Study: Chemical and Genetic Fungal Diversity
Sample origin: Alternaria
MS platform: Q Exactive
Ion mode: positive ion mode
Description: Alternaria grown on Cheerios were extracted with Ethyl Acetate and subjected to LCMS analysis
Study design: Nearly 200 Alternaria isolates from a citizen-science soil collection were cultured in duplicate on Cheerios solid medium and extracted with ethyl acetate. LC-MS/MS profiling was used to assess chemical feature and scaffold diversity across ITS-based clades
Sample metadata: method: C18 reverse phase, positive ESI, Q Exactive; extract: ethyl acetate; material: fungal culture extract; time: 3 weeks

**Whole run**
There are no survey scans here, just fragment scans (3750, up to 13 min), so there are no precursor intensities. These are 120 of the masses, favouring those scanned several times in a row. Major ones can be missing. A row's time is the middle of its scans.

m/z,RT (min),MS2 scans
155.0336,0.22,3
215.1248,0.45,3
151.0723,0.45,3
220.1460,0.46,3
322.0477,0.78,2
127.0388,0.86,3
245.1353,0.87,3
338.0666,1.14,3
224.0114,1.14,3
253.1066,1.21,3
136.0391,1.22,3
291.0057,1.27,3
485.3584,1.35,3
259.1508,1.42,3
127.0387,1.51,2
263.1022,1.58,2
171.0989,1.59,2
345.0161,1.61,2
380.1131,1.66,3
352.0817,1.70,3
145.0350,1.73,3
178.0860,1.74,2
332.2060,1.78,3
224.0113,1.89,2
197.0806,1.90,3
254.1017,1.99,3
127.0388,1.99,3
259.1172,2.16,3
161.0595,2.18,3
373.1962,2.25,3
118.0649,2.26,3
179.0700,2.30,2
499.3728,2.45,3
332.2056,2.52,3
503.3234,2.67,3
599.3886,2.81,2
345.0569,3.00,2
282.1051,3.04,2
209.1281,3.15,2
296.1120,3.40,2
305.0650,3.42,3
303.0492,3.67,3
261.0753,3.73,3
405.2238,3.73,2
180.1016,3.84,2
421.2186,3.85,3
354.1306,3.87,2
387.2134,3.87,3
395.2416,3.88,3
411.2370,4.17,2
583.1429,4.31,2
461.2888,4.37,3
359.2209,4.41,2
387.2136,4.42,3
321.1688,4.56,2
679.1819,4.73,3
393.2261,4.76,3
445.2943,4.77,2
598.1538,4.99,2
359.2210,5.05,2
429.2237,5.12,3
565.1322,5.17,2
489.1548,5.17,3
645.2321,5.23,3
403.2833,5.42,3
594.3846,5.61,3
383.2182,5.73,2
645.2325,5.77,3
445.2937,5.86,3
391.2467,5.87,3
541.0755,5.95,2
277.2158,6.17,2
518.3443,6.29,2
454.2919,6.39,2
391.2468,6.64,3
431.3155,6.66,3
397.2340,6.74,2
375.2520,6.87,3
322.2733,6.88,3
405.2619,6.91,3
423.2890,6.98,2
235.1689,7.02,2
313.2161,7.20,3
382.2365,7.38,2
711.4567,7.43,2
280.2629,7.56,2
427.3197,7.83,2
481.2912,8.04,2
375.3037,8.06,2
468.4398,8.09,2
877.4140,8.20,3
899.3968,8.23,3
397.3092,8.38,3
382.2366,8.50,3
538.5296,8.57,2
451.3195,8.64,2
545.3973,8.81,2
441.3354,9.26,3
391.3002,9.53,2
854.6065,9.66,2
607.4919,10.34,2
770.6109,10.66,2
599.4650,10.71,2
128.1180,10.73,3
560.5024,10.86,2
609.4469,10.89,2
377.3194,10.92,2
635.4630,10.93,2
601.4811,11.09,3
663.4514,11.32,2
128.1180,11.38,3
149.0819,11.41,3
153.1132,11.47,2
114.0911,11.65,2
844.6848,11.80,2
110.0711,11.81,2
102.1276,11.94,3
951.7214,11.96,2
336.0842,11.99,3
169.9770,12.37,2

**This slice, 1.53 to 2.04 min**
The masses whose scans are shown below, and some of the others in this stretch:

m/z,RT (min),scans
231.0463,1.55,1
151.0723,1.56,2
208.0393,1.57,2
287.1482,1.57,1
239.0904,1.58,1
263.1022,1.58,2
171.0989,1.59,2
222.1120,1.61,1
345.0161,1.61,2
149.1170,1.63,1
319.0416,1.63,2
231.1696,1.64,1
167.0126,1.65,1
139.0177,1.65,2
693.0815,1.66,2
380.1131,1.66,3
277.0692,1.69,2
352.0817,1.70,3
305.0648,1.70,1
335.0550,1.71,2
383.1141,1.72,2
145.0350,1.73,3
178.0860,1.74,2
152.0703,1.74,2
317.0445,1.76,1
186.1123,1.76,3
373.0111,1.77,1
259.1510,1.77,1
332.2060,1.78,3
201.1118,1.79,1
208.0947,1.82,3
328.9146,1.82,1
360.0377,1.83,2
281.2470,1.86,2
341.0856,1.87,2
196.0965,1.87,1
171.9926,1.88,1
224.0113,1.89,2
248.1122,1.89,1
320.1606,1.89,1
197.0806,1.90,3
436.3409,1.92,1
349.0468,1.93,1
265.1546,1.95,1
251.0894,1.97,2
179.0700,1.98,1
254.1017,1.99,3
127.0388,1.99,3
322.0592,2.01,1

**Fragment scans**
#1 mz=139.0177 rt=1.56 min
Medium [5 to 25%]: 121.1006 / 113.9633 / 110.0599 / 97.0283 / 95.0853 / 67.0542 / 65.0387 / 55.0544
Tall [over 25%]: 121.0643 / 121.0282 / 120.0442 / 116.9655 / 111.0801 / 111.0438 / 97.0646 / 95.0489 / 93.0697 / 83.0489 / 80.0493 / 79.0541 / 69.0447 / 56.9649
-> By mass alone: 65.0387 C5H5+, 55.0544 C4H7+. No formula scored well. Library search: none.

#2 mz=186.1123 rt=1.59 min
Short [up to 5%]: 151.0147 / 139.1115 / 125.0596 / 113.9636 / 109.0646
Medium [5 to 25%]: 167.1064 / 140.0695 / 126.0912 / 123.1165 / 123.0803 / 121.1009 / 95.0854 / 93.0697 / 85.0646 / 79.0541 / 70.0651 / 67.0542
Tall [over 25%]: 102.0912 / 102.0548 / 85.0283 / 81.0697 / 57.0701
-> Precursor loses C5H7NO3 to 57.0701. Likely formula C9H15NO3 ([M+H]+, ion C9H16NO3+).
Structure candidates for C9H15NO3 [M+H]+, most likely first:
  CC(=O)CC(=O)NC(=O)CC(C)C (in silico) (7%)
  2-methyl-N-(3-oxobutanoyl)butanamide, CCC(C)C(=O)NC(=O)CC(C)=O (6%)
  N-(3-oxobutanoyl)pentanamide, CCCCC(=O)NC(=O)CC(C)=O (4%)
  none of these (83%)

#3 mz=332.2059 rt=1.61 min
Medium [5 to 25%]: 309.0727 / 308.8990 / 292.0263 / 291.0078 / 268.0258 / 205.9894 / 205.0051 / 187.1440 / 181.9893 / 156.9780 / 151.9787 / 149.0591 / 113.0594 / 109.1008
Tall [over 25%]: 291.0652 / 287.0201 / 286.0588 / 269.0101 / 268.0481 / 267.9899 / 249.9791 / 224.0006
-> Best ion formula, uncertain: C16H30NO6+. A better scan would help confirm this. Some main peaks are unassigned, so the spectrum may be mixed.

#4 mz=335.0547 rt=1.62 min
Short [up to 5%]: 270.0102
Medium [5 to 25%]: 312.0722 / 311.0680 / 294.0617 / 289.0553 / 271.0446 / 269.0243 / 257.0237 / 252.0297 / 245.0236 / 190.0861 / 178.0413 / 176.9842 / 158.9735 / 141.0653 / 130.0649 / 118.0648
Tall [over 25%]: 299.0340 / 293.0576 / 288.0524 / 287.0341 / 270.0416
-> Precursor loses 2 H2O to 299.0340. Likely formula C13H16Cl2N2O4 ([M+H]+, ion C13H17Cl2N2O4+).

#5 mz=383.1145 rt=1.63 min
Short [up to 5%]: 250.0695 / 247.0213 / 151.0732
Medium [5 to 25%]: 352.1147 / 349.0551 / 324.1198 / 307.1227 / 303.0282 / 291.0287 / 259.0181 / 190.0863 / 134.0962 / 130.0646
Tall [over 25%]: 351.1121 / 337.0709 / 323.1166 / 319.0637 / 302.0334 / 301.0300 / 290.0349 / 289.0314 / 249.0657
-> By mass alone: 134.0962 C9H12N+, 130.0646 C9H8N+. No formula scored well. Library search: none.

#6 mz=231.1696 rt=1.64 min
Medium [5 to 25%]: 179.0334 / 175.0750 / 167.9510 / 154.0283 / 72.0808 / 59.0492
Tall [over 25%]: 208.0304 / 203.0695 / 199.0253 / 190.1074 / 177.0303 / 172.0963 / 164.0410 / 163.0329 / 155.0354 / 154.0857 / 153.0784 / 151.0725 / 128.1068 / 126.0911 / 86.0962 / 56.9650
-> Precursor loses C3H9N to 172.0963. Ion formula C11H23N2O3+; adduct and structure open. A better scan would help confirm this. Some main peaks are unassigned, so the spectrum may be mixed.

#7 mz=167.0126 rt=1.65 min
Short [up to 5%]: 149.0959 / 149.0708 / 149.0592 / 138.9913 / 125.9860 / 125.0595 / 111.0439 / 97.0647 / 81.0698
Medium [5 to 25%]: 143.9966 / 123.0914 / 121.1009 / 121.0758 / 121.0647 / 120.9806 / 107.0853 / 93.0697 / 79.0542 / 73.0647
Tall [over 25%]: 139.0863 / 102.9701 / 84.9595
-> Reads as inorganic or metal-containing ion. A better scan would help confirm this.

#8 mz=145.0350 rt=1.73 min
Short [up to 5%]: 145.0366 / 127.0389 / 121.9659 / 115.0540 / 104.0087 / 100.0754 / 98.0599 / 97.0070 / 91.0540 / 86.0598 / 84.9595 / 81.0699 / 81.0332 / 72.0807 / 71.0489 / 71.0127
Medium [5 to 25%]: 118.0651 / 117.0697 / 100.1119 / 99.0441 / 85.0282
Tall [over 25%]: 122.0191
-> By mass alone: 85.0282 C4H5O2+. No formula scored well. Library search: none.

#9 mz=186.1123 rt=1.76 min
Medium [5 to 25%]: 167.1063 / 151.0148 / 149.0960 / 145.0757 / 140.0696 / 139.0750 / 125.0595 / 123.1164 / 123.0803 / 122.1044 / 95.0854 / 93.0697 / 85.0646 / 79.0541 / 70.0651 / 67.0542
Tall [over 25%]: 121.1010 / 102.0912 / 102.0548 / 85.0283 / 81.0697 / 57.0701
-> Precursor loses C5H7NO3 to 57.0701. Likely formula C9H15NO3 ([M+H]+, ion C9H16NO3+).
Structure candidates for C9H15NO3 [M+H]+, most likely first:
  CC(=O)CC(=O)NC(=O)CC(C)C (in silico) (7%)
  2-methyl-N-(3-oxobutanoyl)butanamide, CCC(C)C(=O)NC(=O)CC(C)=O (6%)
  N-(3-oxobutanoyl)pentanamide, CCCCC(=O)NC(=O)CC(C)=O (4%)
  none of these (83%)

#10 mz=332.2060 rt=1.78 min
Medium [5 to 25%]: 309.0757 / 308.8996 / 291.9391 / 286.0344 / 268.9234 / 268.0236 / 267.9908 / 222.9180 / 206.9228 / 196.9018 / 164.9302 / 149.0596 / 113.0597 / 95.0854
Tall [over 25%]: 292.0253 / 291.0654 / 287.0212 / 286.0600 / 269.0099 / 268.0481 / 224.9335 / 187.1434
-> Best ion formula, uncertain: C16H30NO6+. A better scan would help confirm this. Some main peaks are unassigned, so the spectrum may be mixed.

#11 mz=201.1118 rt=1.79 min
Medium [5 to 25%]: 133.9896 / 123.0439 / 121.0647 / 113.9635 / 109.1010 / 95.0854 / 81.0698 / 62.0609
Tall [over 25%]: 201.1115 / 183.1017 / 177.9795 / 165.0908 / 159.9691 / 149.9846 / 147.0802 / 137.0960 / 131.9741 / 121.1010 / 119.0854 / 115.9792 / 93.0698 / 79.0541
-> Precursor loses H2O to 183.1017, 2 H2O to 165.0908, 3 H2O to 147.0802, CH2O2 + H2O to 137.0960. Assigned product ions: 183.1017 C10H15O3+, 165.0908 C10H13O2+, 79.0541 C6H7+. Likely formula C10H16O4 ([M+H]+, ion C10H17O4+).

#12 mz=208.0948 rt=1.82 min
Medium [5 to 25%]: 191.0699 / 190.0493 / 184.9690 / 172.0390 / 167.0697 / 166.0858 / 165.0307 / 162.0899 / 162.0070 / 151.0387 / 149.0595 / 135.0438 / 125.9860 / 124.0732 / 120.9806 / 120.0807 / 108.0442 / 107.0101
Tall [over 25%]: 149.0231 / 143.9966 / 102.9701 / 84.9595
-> Best ion formula, uncertain: C9H15NNaO3+. The call may need more than this one scan. Some main peaks are unassigned, so the spectrum may be mixed.

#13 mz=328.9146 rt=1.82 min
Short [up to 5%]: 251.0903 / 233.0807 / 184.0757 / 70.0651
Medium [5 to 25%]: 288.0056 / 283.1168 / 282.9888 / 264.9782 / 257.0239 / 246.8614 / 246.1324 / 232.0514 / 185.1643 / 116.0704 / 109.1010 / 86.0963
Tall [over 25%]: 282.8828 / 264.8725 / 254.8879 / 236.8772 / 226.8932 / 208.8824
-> Reads as inorganic or metal-containing ion.

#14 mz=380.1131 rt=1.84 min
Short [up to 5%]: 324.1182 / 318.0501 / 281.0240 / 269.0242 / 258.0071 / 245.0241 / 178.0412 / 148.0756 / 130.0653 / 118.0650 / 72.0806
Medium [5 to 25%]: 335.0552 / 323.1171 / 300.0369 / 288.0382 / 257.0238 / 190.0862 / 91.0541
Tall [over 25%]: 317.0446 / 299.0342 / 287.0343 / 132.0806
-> Precursor loses C2H7N to 335.0552. By mass alone: 132.0806 C9H10N+, 91.0541 C7H7+. Candidate ion formulas, none certain: C16H23NNaO6S+ 0.13. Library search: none.

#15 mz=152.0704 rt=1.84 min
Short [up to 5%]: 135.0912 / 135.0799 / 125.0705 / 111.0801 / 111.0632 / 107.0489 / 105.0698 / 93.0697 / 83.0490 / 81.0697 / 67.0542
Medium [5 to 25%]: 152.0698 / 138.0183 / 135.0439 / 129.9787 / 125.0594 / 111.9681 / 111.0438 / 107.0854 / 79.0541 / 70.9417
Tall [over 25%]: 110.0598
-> Precursor loses C2H2O to 110.0598. [M+H]+ of C8H9NO2; best candidate, uncertain: Acetaminophen, CC(=O)Nc1ccc(O)cc1.
Structure candidates for C8H9NO2 [M+H]+, most likely first:
  Acetaminophen, CC(=O)Nc1ccc(O)cc1 (51%)
  3-Acetamidophenol, CC(=O)Nc1cccc(O)c1 (13%)
  N-(6-oxocyclohexa-1,4-dien-1-yl)acetamide, CC(=O)NC1=CCC=CC1=O (3%)
  none of these (33%)

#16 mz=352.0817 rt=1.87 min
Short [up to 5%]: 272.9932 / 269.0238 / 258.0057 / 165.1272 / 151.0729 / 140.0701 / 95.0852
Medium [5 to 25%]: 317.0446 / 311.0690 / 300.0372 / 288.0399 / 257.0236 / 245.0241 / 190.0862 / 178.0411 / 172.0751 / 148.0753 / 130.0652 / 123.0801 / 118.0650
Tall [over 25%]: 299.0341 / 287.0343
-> This mass peaks at the same time as that of scan 4, and together they fit one molecule, C13H16Cl2N2O4, as [M+H]+ there and [M+NH4]+ here. Precursor loses H2O + NH3 to 317.0446. [M+NH4]+ of C13H16Cl2N2O4; best candidate, uncertain: CC(=O)Nc1ccc(C(O)C(CO)NC(=O)C(Cl)Cl)cc1.
Structure candidates for C13H16Cl2N2O4 [M+NH4]+, most likely first:
  CC(=O)Nc1ccc(C(O)C(CO)NC(=O)C(Cl)Cl)cc1 (66%)
  CC(=O)Nc1cccc(C(O)C(CO)NC(=O)C(Cl)Cl)c1 (in silico) (3%)
  none of these (31%)

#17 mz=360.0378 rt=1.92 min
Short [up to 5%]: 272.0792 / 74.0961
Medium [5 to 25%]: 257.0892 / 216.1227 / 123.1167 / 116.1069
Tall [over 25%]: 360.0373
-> By mass alone: 123.1167 C9H15+, 116.1069 C6H14NO+, 74.0961 C4H12N+. No formula scored well. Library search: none.

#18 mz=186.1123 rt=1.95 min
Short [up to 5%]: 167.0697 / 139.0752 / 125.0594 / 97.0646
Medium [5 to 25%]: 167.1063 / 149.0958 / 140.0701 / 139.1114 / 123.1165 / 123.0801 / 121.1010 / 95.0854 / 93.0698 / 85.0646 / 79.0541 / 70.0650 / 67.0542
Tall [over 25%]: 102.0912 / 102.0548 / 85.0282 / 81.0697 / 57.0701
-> Precursor loses C5H7NO3 to 57.0701. Likely formula C9H15NO3 ([M+H]+, ion C9H16NO3+).
Structure candidates for C9H15NO3 [M+H]+, most likely first:
  CC(=O)CC(=O)NC(=O)CC(C)C (in silico) (7%)
  2-methyl-N-(3-oxobutanoyl)butanamide, CCC(C)C(=O)NC(=O)CC(C)=O (6%)
  N-(3-oxobutanoyl)pentanamide, CCCCC(=O)NC(=O)CC(C)=O (4%)
  none of these (83%)

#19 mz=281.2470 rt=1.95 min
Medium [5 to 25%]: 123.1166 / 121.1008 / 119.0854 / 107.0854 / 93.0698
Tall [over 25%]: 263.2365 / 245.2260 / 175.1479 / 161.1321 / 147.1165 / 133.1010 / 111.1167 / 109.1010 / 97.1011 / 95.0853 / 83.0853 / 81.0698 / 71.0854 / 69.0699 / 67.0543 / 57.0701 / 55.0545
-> Assigned ions: 245.2260 C18H29+, 97.1011 C7H13+, 95.0853 C7H11+, 83.0853 C6H11+, 81.0698 C6H9+, 69.0699 C5H9+. Ion formula C18H33O2+; adduct and structure open.

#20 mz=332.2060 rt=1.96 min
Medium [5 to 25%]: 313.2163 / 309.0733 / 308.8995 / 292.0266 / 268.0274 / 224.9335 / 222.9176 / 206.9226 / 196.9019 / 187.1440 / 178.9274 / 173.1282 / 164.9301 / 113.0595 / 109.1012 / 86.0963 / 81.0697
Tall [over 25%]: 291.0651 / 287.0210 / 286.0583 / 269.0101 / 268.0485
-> Best ion formula, uncertain: C16H30NO6+. A better scan would help confirm this. Some main peaks are unassigned, so the spectrum may be mixed.

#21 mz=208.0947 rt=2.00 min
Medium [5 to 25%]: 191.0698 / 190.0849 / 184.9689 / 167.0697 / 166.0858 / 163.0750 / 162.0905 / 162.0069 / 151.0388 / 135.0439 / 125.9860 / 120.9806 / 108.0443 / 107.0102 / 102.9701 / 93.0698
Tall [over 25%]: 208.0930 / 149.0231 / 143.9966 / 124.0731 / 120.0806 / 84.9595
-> Precursor loses CH2O2 to 162.0905. Best ion formula, uncertain: C9H15NNaO3+. The call may need more than this one scan. Some main peaks are unassigned, so the spectrum may be mixed.

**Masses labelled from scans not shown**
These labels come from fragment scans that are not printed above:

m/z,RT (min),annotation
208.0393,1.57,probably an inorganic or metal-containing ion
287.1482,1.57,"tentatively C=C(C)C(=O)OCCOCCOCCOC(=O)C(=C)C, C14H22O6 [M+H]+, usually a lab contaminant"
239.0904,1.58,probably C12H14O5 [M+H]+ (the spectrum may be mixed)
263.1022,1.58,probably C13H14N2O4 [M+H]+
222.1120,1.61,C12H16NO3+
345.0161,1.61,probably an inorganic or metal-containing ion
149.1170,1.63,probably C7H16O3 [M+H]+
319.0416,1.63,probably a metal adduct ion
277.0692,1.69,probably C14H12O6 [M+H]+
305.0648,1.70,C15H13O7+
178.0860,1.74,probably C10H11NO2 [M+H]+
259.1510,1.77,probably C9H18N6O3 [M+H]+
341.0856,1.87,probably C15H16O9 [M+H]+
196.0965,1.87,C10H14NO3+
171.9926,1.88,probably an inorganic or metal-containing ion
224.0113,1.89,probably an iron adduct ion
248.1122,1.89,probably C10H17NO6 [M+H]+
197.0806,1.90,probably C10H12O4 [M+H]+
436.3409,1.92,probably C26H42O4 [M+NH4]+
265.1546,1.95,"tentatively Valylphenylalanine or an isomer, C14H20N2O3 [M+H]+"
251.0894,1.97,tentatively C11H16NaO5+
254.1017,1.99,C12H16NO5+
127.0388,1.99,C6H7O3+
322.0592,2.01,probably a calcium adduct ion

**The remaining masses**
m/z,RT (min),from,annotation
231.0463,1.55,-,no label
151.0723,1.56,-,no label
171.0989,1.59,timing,probably [M+Na]+ of the molecule that gives 149.1170 (C7H16O3)
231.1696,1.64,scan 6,probably C11H23N2O3+ (the spectrum may be mixed)
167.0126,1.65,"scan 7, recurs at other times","probably an inorganic or metal-containing ion (perhaps background, or a peak's tail)"
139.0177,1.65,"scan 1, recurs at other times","no label (perhaps background, or a peak's tail)"
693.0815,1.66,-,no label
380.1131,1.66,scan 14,no label
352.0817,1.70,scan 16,"tentatively CC(=O)Nc1ccc(C(O)C(CO)NC(=O)C(Cl)Cl)cc1, C13H16Cl2N2O4 [M+NH4]+"
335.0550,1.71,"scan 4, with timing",probably [M+H]+ of the molecule that gives 352.0817 (tentatively CC(=O)Nc1ccc(C(O)C(CO)NC(=O)C(Cl)Cl)cc1)
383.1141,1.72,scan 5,no label
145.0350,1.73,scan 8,no label
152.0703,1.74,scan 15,"tentatively Acetaminophen, C8H9NO2 [M+H]+"
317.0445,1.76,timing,probably [M+H-H2O]+ of the molecule that gives 352.0817 (tentatively CC(=O)Nc1ccc(C(O)C(CO)NC(=O)C(Cl)Cl)cc1)
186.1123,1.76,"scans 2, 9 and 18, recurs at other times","probably C9H15NO3 [M+H]+ (perhaps background, or a peak's tail)"
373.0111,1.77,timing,probably [M+K]+ of the molecule that gives 352.0817 (tentatively CC(=O)Nc1ccc(C(O)C(CO)NC(=O)C(Cl)Cl)cc1)
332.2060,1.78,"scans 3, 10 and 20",tentatively C16H30NO6+ (the spectrum may be mixed)
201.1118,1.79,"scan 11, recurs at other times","probably C10H16O4 [M+H]+ (perhaps background, or a peak's tail)"
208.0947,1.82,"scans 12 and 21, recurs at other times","tentatively C9H15NNaO3+ (the spectrum may be mixed) (perhaps background, or a peak's tail)"
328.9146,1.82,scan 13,probably an inorganic or metal-containing ion
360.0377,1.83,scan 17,no label
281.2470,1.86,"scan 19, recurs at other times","C18H33O2+ (perhaps background, or a peak's tail)"
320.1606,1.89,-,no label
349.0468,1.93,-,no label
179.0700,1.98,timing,probably [M+H-H2O]+ of the molecule that gives 197.0806 (C10H12O4)

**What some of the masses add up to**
- At 1.63 min, 2 masses probably come from one molecule, C7H16O3: 149.1170 [M+H]+ and 171.0989 [M+Na]+.
- At 1.70 min, 4 masses probably come from one molecule, tentatively CC(=O)Nc1ccc(C(O)C(CO)NC(=O)C(Cl)Cl)cc1 (C13H16Cl2N2O4): 352.0817 [M+NH4]+, 335.0550 [M+H]+, 373.0111 [M+K]+ and 317.0445 [M+H-H2O]+.
- At 1.90 min, 2 masses probably come from one molecule, C10H12O4: 197.0806 [M+H]+ and 179.0700 [M+H-H2O]+.